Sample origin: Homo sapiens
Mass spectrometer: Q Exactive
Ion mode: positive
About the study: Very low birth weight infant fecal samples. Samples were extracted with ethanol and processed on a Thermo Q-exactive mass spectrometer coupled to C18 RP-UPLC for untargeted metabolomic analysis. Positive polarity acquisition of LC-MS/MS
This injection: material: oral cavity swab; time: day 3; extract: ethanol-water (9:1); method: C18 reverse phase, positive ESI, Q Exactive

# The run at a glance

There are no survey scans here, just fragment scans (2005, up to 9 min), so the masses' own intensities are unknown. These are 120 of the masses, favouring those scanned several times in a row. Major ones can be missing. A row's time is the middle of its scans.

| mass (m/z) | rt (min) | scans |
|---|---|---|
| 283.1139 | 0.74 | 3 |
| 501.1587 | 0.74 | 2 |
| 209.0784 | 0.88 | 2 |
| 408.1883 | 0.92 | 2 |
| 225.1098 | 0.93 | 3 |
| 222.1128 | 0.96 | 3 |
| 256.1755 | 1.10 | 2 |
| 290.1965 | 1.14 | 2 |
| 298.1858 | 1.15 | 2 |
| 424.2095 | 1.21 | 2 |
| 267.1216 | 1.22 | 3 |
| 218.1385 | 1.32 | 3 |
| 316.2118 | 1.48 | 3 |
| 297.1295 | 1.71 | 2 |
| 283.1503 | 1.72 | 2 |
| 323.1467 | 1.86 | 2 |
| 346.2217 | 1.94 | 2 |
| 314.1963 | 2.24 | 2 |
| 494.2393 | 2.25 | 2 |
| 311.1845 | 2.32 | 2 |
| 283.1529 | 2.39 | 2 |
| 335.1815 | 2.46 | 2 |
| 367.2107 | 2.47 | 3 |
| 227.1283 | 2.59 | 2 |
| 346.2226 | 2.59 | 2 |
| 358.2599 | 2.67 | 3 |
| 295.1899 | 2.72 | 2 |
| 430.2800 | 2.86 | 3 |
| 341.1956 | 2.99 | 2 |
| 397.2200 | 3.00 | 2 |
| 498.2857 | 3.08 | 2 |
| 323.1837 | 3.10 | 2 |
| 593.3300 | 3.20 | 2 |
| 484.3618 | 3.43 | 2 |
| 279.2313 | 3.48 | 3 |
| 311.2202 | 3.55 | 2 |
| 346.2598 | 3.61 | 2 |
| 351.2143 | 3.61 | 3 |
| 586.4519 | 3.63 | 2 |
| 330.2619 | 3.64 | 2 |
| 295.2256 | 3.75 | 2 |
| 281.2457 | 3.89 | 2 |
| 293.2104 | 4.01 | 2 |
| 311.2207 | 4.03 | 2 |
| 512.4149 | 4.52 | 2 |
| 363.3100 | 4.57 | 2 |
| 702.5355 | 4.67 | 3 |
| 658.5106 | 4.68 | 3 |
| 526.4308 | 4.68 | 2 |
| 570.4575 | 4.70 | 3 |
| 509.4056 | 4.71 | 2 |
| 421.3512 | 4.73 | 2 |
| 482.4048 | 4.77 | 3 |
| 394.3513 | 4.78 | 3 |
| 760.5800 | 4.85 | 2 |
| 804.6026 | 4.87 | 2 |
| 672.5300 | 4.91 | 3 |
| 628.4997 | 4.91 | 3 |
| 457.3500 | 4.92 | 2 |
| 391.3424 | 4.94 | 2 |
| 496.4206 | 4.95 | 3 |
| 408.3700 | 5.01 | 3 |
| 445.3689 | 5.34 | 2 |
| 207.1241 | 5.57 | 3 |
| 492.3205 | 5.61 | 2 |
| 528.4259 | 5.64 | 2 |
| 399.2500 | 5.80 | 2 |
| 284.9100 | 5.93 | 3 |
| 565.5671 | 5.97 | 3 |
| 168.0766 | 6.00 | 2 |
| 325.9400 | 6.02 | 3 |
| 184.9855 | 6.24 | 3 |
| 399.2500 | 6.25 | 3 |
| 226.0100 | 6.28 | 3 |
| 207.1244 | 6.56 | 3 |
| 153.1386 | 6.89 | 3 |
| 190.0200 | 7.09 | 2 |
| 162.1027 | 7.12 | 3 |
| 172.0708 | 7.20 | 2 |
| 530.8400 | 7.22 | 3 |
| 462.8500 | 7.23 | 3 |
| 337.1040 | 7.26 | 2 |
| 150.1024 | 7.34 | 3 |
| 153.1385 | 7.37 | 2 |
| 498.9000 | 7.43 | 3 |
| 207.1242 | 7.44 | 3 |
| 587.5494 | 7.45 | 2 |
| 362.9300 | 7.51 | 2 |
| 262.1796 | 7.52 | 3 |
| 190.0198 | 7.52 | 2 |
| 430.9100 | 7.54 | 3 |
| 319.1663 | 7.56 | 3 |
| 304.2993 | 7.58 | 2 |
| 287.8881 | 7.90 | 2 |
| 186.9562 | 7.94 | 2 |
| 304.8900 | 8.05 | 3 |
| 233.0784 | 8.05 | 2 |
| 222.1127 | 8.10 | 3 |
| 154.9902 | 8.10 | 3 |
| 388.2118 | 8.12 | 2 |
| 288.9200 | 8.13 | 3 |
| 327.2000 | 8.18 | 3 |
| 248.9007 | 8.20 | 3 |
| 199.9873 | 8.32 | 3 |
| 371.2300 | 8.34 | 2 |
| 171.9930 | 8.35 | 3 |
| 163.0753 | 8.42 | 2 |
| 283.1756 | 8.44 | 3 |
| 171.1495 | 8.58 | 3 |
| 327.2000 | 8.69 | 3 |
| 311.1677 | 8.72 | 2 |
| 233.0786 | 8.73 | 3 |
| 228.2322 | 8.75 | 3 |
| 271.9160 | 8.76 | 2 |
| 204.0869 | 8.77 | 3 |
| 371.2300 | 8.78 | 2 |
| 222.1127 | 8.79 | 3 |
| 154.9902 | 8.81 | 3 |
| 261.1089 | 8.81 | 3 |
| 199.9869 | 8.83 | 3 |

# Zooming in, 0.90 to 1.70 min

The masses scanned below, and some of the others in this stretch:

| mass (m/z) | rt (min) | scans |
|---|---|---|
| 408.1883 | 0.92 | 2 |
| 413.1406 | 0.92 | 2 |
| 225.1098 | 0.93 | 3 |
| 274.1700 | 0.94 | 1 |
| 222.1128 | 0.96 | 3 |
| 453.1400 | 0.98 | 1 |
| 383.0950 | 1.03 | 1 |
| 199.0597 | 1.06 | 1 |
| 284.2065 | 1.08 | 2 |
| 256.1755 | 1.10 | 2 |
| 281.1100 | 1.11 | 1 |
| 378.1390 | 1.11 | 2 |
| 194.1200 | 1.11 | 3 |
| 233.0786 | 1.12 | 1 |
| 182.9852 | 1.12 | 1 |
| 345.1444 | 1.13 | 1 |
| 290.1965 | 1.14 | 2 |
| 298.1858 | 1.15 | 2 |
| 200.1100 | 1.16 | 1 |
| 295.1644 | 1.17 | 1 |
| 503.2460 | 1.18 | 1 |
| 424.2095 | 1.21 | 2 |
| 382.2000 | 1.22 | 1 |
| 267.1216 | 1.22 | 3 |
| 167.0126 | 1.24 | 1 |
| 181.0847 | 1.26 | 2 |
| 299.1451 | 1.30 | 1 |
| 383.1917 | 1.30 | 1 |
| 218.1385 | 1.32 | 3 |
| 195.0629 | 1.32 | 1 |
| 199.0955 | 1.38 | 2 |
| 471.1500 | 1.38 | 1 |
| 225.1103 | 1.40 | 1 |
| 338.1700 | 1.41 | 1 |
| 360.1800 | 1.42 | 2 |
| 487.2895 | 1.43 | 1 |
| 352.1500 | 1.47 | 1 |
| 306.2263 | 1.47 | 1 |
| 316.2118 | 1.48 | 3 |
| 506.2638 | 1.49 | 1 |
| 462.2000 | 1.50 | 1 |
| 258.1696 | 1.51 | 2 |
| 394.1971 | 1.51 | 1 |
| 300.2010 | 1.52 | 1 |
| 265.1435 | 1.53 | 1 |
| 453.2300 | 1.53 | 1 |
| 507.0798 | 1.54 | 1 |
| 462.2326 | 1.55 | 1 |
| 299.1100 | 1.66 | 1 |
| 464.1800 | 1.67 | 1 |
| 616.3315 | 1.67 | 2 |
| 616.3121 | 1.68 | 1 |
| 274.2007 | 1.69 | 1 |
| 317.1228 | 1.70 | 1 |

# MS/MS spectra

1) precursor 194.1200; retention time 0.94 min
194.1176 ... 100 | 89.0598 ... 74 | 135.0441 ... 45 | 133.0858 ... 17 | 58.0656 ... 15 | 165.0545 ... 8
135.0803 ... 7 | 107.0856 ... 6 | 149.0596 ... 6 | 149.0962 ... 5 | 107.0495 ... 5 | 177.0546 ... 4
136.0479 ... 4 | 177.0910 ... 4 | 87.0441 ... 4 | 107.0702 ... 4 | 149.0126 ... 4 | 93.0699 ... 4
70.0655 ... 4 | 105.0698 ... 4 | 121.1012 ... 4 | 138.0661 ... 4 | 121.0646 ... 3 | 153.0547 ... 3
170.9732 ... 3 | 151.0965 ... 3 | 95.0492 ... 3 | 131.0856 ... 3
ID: Ion C11H16NO2+, likely [M+H]+ of C11H15NO2; structure open.
Peak assignments: 58.0656 C3H8N+ (loss of C8H8O2); 70.0655 C4H8N+ (loss of C7H8O2); 87.0441 C4H7O2+ (loss of C7H9N); 93.0699 C7H9+ (loss of C4H7NO2); 95.0492 C6H7O+ (loss of C5H9NO); 105.0698 C8H9+ (loss of C3H7NO2); 107.0495 C7H7O+ (loss of C4H9NO); 107.0856 C8H11+ (loss of C3H5NO2); 121.0646 C8H9O+ (loss of C3H7NO); 121.1012 C9H13+ (loss of C2H3NO2); 131.0856 C10H11+ (loss of CH5NO2); 135.0441 C8H7O2+ (loss of C3H9N); 135.0803 C9H11O+ (loss of C2H5NO); 149.0596 C9H9O2+ (loss of C2H7N); 149.0962 C10H13O+ (loss of CH3NO); 177.0910 C11H13O2+ (loss of NH3); 194.1176 C11H16NO2+ (precursor)

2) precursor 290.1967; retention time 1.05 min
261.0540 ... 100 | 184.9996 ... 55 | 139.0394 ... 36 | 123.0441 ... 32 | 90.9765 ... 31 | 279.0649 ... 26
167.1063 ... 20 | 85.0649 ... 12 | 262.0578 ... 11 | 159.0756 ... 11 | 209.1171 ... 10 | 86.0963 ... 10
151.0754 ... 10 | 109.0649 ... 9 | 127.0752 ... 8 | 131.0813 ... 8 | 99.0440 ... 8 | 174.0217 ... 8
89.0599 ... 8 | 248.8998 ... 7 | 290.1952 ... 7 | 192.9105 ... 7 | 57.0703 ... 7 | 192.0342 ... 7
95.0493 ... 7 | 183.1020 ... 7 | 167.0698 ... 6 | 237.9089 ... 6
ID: Ion formula probably C14H28NO5+. A better scan would help confirm this. Much of the strong signal is not assigned to this ion.

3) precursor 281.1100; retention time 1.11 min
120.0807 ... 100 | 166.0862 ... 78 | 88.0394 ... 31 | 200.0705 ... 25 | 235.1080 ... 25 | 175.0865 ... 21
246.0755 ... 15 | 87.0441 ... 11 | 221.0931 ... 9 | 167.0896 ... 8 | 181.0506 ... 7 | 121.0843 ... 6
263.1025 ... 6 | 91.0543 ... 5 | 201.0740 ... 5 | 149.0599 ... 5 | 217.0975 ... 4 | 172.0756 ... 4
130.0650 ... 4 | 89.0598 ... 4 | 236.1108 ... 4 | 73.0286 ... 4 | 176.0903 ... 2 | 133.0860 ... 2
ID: Low-mass fragments fit 120.0807 C8H10N+, 91.0543 C7H7+, 88.0394 C3H6NO2+, 87.0441 C4H7O2+. Possible markers: 120.0807 (phenylalanine immonium).

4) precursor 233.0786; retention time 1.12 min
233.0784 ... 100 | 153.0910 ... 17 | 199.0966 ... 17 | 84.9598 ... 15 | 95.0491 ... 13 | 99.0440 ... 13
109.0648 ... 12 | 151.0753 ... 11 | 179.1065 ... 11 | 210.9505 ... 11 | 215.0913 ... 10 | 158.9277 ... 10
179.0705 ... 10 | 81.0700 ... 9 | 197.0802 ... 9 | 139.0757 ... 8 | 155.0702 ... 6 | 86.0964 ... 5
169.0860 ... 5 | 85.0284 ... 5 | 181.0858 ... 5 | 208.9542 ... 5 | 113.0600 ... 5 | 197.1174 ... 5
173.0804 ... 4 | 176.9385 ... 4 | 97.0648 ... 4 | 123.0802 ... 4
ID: Low-mass fragments fit 113.0600 C6H9O2+, 86.0964 C5H12N+, 85.0284 C4H5O2+, 81.0700 C6H9+. Possible markers: 86.0964 (leucine or isoleucine immonium).

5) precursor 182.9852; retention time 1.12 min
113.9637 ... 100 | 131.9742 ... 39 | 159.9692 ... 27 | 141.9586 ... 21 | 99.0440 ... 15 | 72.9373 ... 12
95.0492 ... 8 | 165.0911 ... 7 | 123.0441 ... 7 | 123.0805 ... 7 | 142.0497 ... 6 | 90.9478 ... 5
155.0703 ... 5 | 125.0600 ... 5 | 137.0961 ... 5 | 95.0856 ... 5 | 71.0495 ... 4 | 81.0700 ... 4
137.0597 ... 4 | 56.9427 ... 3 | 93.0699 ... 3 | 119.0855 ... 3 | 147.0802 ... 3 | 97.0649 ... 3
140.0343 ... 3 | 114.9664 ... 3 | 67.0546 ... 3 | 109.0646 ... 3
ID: Likely iron adduct ion: FeC5H7N2O2+. A better scan would help confirm this.

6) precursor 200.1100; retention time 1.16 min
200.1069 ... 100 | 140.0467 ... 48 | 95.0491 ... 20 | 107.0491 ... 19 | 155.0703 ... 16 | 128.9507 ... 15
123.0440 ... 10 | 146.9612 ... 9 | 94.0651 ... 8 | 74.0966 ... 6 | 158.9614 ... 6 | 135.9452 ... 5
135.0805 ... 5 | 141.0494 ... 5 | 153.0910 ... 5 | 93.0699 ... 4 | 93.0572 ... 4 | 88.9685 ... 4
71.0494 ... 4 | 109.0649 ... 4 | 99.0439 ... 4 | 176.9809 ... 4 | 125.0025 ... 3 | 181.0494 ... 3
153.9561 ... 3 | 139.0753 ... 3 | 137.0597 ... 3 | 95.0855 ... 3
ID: Low-mass fragments fit 95.0855 C7H11+, 94.0651 C6H8N+, 93.0699 C7H9+, 74.0966 C4H12N+, 71.0494 C4H7O+.

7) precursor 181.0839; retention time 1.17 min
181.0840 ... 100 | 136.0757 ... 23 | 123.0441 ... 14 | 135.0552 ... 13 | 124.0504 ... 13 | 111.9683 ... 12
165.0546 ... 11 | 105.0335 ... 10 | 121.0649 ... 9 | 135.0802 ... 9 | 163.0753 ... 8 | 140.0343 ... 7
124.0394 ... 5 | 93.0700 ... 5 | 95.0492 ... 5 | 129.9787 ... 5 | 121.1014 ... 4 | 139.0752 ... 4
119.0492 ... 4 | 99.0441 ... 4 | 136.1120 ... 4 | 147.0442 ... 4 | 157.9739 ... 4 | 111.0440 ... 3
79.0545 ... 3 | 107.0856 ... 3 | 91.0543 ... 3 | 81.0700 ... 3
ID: Ion formula probably C8H14NaO3+.

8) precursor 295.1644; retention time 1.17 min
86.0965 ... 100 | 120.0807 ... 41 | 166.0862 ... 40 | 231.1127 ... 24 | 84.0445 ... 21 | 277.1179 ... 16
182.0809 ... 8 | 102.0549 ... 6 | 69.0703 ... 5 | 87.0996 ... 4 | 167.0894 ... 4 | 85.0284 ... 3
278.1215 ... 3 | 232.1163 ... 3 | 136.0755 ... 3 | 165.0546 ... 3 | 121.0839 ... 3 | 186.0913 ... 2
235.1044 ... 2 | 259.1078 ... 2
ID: Tentatively H-Leu-Tyr-OH, CC(C)CC(N)C(=O)NC(Cc1ccc(O)cc1)C(=O)O or a related isomer (C15H22N2O4, [M+H]+). Class: Carboxylic acids and derivatives.
Peak assignments: 69.0703 C5H9+; 84.0445 C4H6NO+; 86.0965 C5H12N+; 102.0549 C4H8NO2+ (loss of C11H15NO2); 120.0807 C8H10N+ (loss of C7H13NO4); 166.0862 C9H12NO2+ (loss of C6H11NO2); 182.0809 C9H12NO3+ (loss of C6H11NO); 231.1127 C13H15N2O2+

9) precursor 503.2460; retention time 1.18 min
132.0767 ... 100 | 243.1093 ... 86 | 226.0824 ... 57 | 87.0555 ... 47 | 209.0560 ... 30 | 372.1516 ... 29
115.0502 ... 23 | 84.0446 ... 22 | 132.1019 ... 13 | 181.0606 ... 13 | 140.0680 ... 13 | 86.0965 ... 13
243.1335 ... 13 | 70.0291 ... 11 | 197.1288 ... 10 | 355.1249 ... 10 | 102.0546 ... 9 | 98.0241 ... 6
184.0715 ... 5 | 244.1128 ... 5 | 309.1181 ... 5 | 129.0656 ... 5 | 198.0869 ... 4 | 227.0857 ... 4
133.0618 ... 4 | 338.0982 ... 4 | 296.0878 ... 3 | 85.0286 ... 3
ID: Ion C20H35N6O9+, likely [M+H]+ of C20H34N6O9; structure open. A better scan would help confirm this.
Peak assignments: 70.0291 C3H4NO+; 84.0446 C4H6NO+; 86.0965 C5H12N+; 87.0555 C3H7N2O+; 98.0241 C4H4NO2+; 102.0546 C4H8NO2+; 115.0502 C4H7N2O2+; 129.0656 C5H9N2O2+; 132.0767 C4H10N3O2+; 132.1019 C6H14NO2+; 181.0606 C8H9N2O3+; 184.0715 C7H10N3O3+; 197.1288 C10H17N2O2+; 226.0824 C9H12N3O4+; 243.1093 C9H15N4O4+; 243.1335 C11H19N2O4+; 355.1249 C14H19N4O7+ (loss of C6H16N2O2); 372.1516 C14H22N5O7+ (loss of C6H13NO2)

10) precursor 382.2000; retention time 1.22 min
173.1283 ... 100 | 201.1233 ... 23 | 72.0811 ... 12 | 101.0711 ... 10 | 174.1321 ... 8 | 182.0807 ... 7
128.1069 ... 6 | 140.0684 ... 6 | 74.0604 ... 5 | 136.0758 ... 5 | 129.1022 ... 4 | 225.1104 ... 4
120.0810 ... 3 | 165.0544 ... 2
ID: Tentatively Thr-Val-Tyr, CC(C)C(NC(=O)C(N)C(C)O)C(=O)NC(Cc1ccc(O)cc1)C(=O)O or a related isomer (C18H27N3O6, [M+H]+).
Peak assignments: 72.0811 C4H10N+; 74.0604 C3H8NO+; 101.0711 C4H9N2O+; 128.1069 C7H14NO+; 136.0758 C8H10NO+; 173.1283 C8H17N2O2+; 182.0807 C9H12NO3+; 201.1233 C9H17N2O3+ (loss of C9H11NO3)
Structure candidates for C18H27N3O6 [M+H]+, most likely first: Thr-Val-Tyr, CC(C)C(NC(=O)C(N)C(C)O)C(=O)NC(Cc1ccc(O)cc1)C(=O)O (20%); Val-Thr-Tyr, CC(C)C(N)C(=O)NC(C(=O)NC(Cc1ccc(O)cc1)C(=O)O)C(C)O (5%); Ser-Ile-Tyr, CCC(C)C(NC(=O)C(N)CO)C(=O)NC(Cc1ccc(O)cc1)C(=O)O (5%); other (70%)

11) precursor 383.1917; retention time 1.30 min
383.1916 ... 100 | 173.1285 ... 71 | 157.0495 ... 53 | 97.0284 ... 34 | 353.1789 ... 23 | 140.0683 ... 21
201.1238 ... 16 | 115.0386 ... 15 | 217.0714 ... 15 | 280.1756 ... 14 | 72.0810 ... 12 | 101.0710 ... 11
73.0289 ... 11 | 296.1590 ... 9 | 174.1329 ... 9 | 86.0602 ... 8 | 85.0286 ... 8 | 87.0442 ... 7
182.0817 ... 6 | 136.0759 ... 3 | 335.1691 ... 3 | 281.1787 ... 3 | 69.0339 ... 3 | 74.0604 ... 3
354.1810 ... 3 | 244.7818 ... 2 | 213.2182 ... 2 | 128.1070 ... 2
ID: Low-mass fragments fit 115.0386 C5H7O3+, 101.0710 C4H9N2O+, 87.0442 C4H7O2+, 86.0602 C4H8NO+, 85.0286 C4H5O2+, 73.0289 C3H5O2+, 72.0810 C4H10N+.

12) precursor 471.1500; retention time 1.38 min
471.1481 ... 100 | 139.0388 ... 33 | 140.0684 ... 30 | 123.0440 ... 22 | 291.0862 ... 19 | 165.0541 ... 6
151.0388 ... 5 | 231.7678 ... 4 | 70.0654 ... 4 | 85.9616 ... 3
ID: Mass differences fit C6H12O6 to 291.0862. Low-mass fragments fit 70.0654 C4H8N+.

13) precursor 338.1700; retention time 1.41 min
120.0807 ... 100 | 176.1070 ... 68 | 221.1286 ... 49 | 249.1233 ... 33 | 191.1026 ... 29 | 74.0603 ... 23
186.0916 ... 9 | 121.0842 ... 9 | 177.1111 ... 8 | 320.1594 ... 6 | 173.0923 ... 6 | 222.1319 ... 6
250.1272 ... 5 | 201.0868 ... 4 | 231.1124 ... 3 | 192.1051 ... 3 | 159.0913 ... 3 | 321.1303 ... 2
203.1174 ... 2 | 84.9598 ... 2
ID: Tentatively Phe-Thr-Ala, CC(NC(=O)C(NC(=O)C(N)Cc1ccccc1)C(C)O)C(=O)O or a related isomer (C16H23N3O5, [M+H]+).
Peak assignments: 74.0603 C3H8NO+; 120.0807 C8H10N+; 173.0923 C7H13N2O3+ (loss of C9H11NO2); 176.1070 C11H14NO+ (loss of C5H10N2O4); 186.0916 C12H12NO+ (loss of C4H12N2O4); 191.1026 C7H15N2O4+ (loss of C9H9NO); 201.0868 C8H13N2O4+ (loss of C8H11NO); 221.1286 C12H17N2O2+ (loss of C4H7NO3); 249.1233 C13H17N2O3+ (loss of C3H7NO2); 320.1594 C16H22N3O4+ (loss of H2O)

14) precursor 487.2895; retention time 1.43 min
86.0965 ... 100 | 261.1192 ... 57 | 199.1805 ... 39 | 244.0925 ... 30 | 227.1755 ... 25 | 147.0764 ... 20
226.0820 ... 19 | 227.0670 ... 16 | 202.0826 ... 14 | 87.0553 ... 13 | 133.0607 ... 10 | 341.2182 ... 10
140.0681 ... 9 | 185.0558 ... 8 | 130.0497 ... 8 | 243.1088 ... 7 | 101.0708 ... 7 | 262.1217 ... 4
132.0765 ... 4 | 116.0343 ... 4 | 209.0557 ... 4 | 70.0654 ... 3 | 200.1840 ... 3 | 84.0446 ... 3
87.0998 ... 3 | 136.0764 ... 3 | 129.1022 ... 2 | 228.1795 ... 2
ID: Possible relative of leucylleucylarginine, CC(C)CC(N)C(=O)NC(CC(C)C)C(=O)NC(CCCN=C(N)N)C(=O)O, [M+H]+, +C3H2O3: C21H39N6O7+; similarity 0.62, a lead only. Low-mass fragments fit 147.0764 C5H11N2O3+, 130.0497 C5H8NO3+, 101.0708 C4H9N2O+, 87.0553 C3H7N2O+, 86.0965 C5H12N+. Possible markers: 86.0965 (leucine or isoleucine immonium).

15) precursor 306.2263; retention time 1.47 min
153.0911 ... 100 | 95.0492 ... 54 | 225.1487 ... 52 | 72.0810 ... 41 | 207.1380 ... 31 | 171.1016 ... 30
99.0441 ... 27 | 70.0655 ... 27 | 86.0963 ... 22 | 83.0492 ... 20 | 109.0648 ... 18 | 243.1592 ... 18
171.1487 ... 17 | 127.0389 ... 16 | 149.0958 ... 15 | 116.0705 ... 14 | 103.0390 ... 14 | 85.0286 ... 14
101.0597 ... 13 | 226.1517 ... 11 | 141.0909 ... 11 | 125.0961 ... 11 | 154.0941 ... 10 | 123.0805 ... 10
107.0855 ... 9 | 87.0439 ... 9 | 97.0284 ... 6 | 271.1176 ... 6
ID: Ion formula probably C15H32NO5+.
Peak assignments: 83.0492 C5H7O+; 85.0286 C4H5O2+; 87.0439 C4H7O2+; 95.0492 C6H7O+; 97.0284 C5H5O2+; 99.0441 C5H7O2+; 101.0597 C5H9O2+; 103.0390 C4H7O3+; 107.0855 C8H11+; 109.0648 C7H9O+; 123.0805 C8H11O+; 125.0961 C8H13O+; 127.0389 C6H7O3+; 141.0909 C8H13O2+; 149.0958 C10H13O+; 153.0911 C9H13O2+; 207.1380 C13H19O2+; 225.1487 C13H21O3+; 243.1592 C13H23O4+

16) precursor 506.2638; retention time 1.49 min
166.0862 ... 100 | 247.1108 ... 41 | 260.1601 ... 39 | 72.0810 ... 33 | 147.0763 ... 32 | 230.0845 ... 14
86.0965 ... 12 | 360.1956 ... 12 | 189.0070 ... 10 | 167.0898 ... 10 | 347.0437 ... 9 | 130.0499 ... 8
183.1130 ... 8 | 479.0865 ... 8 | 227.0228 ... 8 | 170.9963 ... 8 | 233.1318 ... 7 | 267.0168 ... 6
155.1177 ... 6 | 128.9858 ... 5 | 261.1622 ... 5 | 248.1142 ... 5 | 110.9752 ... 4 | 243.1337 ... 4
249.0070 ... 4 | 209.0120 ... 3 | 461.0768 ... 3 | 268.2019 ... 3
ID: Ion formula probably C21H40N5O7S+.
Peak assignments: 72.0810 C4H10N+; 86.0965 C5H12N+; 110.9752 CH3O4S+; 130.0499 C5H8NO3+; 147.0763 C5H11N2O3+; 155.1177 C8H15N2O+; 166.0862 C9H12NO2+; 183.1130 C9H15N2O2+; 230.0845 C10H16NO3S+; 260.1601 C11H22N3O4+; 360.1956 C16H30N3O4S+ (loss of C5H10N2O3)
Structure candidates for C21H39N5O7S [M+H]+, most likely first: CCC(C)C(NC(=O)C(CCS(C)=O)NC(=O)C(N)C(C)C)C(=O)NC(CCC(N)=O)C(=O)O (in silico) (9%); CCC(C)C(N)C(=O)NC(CCS(C)=O)C(=O)NC(C(=O)NC(CCC(N)=O)C(=O)O)C(C)C (in silico) (4%); other (87%)

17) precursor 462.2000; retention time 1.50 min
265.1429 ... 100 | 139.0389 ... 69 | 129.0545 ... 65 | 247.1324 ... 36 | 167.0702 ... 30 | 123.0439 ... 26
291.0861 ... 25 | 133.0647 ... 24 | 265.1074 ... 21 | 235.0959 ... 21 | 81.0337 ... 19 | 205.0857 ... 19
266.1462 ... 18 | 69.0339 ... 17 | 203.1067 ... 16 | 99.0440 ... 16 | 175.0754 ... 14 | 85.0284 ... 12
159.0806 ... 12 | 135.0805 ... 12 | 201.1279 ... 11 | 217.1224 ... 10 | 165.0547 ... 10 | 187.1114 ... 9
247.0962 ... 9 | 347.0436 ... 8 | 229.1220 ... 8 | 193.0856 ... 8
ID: Low-mass fragments fit 85.0284 C4H5O2+, 81.0337 C5H5O+, 69.0339 C4H5O+.

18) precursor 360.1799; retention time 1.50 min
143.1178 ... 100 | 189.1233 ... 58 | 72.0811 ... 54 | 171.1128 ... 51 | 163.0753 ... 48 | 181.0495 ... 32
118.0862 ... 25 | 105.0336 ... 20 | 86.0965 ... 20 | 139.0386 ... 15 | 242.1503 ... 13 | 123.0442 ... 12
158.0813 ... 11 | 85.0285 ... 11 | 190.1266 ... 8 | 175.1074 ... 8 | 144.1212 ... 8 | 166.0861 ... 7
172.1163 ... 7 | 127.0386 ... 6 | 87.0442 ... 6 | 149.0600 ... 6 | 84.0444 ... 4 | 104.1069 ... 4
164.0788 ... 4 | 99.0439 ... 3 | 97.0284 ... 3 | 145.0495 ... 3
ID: Ion formula C20H26NO5+; adduct and structure open. A better scan would help confirm this.
Peak assignments: 85.0285 C4H5O2+; 87.0442 C4H7O2+; 105.0336 C7H5O+; 123.0442 C7H7O2+; 127.0386 C6H7O3+; 139.0386 C7H7O3+; 149.0600 C9H9O2+; 158.0813 C7H12NO3+; 163.0753 C10H11O2+ (loss of C10H15NO3); 166.0861 C9H12NO2+ (loss of C11H14O3); 181.0495 C9H9O4+ (loss of C11H17NO)

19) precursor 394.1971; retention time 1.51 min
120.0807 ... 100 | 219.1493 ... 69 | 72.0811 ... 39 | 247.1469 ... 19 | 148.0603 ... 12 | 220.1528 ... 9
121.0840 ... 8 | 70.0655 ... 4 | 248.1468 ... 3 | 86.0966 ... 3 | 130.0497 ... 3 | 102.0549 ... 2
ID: Low-mass fragments fit 120.0807 C8H10N+, 72.0811 C4H10N+. Possible markers: 120.0807 (phenylalanine immonium).

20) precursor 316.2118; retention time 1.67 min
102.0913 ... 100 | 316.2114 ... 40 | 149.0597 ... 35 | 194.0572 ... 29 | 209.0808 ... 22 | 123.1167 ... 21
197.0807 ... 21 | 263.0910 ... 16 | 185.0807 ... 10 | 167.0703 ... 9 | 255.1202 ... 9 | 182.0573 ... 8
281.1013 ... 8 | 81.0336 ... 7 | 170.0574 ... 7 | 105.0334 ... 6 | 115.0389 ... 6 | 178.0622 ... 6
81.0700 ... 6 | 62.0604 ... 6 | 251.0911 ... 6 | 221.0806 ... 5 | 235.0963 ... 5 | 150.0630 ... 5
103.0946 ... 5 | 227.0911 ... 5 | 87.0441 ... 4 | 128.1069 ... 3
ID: Ion C16H30NO5+, likely [M+H]+ of C16H29NO5; structure open. A better scan would help confirm this.
Peak assignments: 62.0604 C2H8NO+; 81.0336 C5H5O+; 81.0700 C6H9+; 102.0913 C5H12NO+; 105.0334 C7H5O+; 115.0389 C5H7O3+; 123.1167 C9H15+ (loss of C7H15NO5); 149.0597 C9H9O2+; 167.0703 C9H11O3+; 185.0807 C9H13O4+ (loss of C7H17NO); 316.2114 C16H30NO5+ (precursor)
Structure candidates for C16H29NO5 [M+H]+, most likely first: COC(=O)CCC(=O)OCCN1C(C)(C)CC(O)CC1(C)C (40%); C=C(CC(=O)OC)OOCCN1C(C)(C)CC(O)CC1(C)C (4%); other (56%)

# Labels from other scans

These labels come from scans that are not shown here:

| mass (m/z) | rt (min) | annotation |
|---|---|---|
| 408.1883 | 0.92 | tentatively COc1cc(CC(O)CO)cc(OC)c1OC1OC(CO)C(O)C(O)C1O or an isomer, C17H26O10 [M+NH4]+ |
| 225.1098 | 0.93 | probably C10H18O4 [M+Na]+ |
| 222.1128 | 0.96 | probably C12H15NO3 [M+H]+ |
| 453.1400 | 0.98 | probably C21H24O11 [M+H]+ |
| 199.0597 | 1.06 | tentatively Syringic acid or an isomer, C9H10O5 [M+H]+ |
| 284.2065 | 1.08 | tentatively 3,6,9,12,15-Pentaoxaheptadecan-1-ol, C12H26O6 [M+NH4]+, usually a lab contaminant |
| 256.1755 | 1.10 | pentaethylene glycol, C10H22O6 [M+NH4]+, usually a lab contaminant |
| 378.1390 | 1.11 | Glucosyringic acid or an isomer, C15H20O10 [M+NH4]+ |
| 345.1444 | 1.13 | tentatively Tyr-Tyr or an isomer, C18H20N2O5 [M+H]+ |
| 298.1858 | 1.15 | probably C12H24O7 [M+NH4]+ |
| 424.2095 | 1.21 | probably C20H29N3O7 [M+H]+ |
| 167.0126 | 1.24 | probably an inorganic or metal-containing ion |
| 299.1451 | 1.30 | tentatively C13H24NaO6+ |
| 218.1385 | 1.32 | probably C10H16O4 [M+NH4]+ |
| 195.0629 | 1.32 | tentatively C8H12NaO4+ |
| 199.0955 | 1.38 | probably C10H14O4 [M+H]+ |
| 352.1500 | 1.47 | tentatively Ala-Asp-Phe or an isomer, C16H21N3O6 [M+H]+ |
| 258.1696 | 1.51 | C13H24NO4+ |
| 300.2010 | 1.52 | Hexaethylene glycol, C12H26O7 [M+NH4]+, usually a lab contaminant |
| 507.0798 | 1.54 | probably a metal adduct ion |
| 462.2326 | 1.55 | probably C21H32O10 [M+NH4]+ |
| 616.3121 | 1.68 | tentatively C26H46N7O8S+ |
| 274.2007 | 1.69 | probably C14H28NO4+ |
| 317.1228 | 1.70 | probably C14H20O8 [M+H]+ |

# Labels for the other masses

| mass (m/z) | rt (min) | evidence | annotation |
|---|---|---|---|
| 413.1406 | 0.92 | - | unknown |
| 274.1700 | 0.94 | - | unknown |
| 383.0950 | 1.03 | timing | probably [M+Na]+ of the molecule that gives 378.1390 (Glucosyringic acid or an isomer) |
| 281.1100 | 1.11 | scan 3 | unknown |
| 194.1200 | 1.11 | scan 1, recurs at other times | probably C11H15NO2 [M+H]+ (perhaps background, or a peak's tail) |
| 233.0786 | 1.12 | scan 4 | unknown |
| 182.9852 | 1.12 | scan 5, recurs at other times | probably an iron adduct ion (perhaps background, or a peak's tail) |
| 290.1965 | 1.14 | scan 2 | tentatively C14H28NO5+ (the spectrum may be mixed) |
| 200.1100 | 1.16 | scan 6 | unknown |
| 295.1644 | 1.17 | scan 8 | tentatively H-Leu-Tyr-OH or an isomer, C15H22N2O4 [M+H]+ |
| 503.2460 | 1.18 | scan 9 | probably C20H34N6O9 [M+H]+ |
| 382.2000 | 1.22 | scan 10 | tentatively Thr-Val-Tyr or an isomer, C18H27N3O6 [M+H]+ |
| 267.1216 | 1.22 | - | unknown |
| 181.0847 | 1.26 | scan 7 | tentatively C8H14NaO3+ |
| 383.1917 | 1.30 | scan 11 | unknown |
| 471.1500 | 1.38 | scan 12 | unknown |
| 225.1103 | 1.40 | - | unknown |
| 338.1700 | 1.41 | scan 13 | tentatively Phe-Thr-Ala or an isomer, C16H23N3O5 [M+H]+ |
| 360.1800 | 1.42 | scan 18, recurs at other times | probably C20H26NO5+ (perhaps background, or a peak's tail) |
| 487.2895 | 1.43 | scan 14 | unknown |
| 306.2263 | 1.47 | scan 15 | tentatively C15H32NO5+ |
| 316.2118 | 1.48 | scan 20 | probably C16H29NO5 [M+H]+ |
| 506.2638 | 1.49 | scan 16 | tentatively C21H40N5O7S+ |
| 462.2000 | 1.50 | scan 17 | unknown |
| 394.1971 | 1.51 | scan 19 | unknown |
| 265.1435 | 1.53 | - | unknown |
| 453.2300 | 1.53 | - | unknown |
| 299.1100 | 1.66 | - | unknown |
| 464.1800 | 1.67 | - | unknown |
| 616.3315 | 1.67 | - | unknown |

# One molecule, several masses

- At 1.11 min, 2 masses probably come from one molecule, Glucosyringic acid or an isomer (C15H20O10): 378.1390 [M+NH4]+ and 383.0950 [M+Na]+.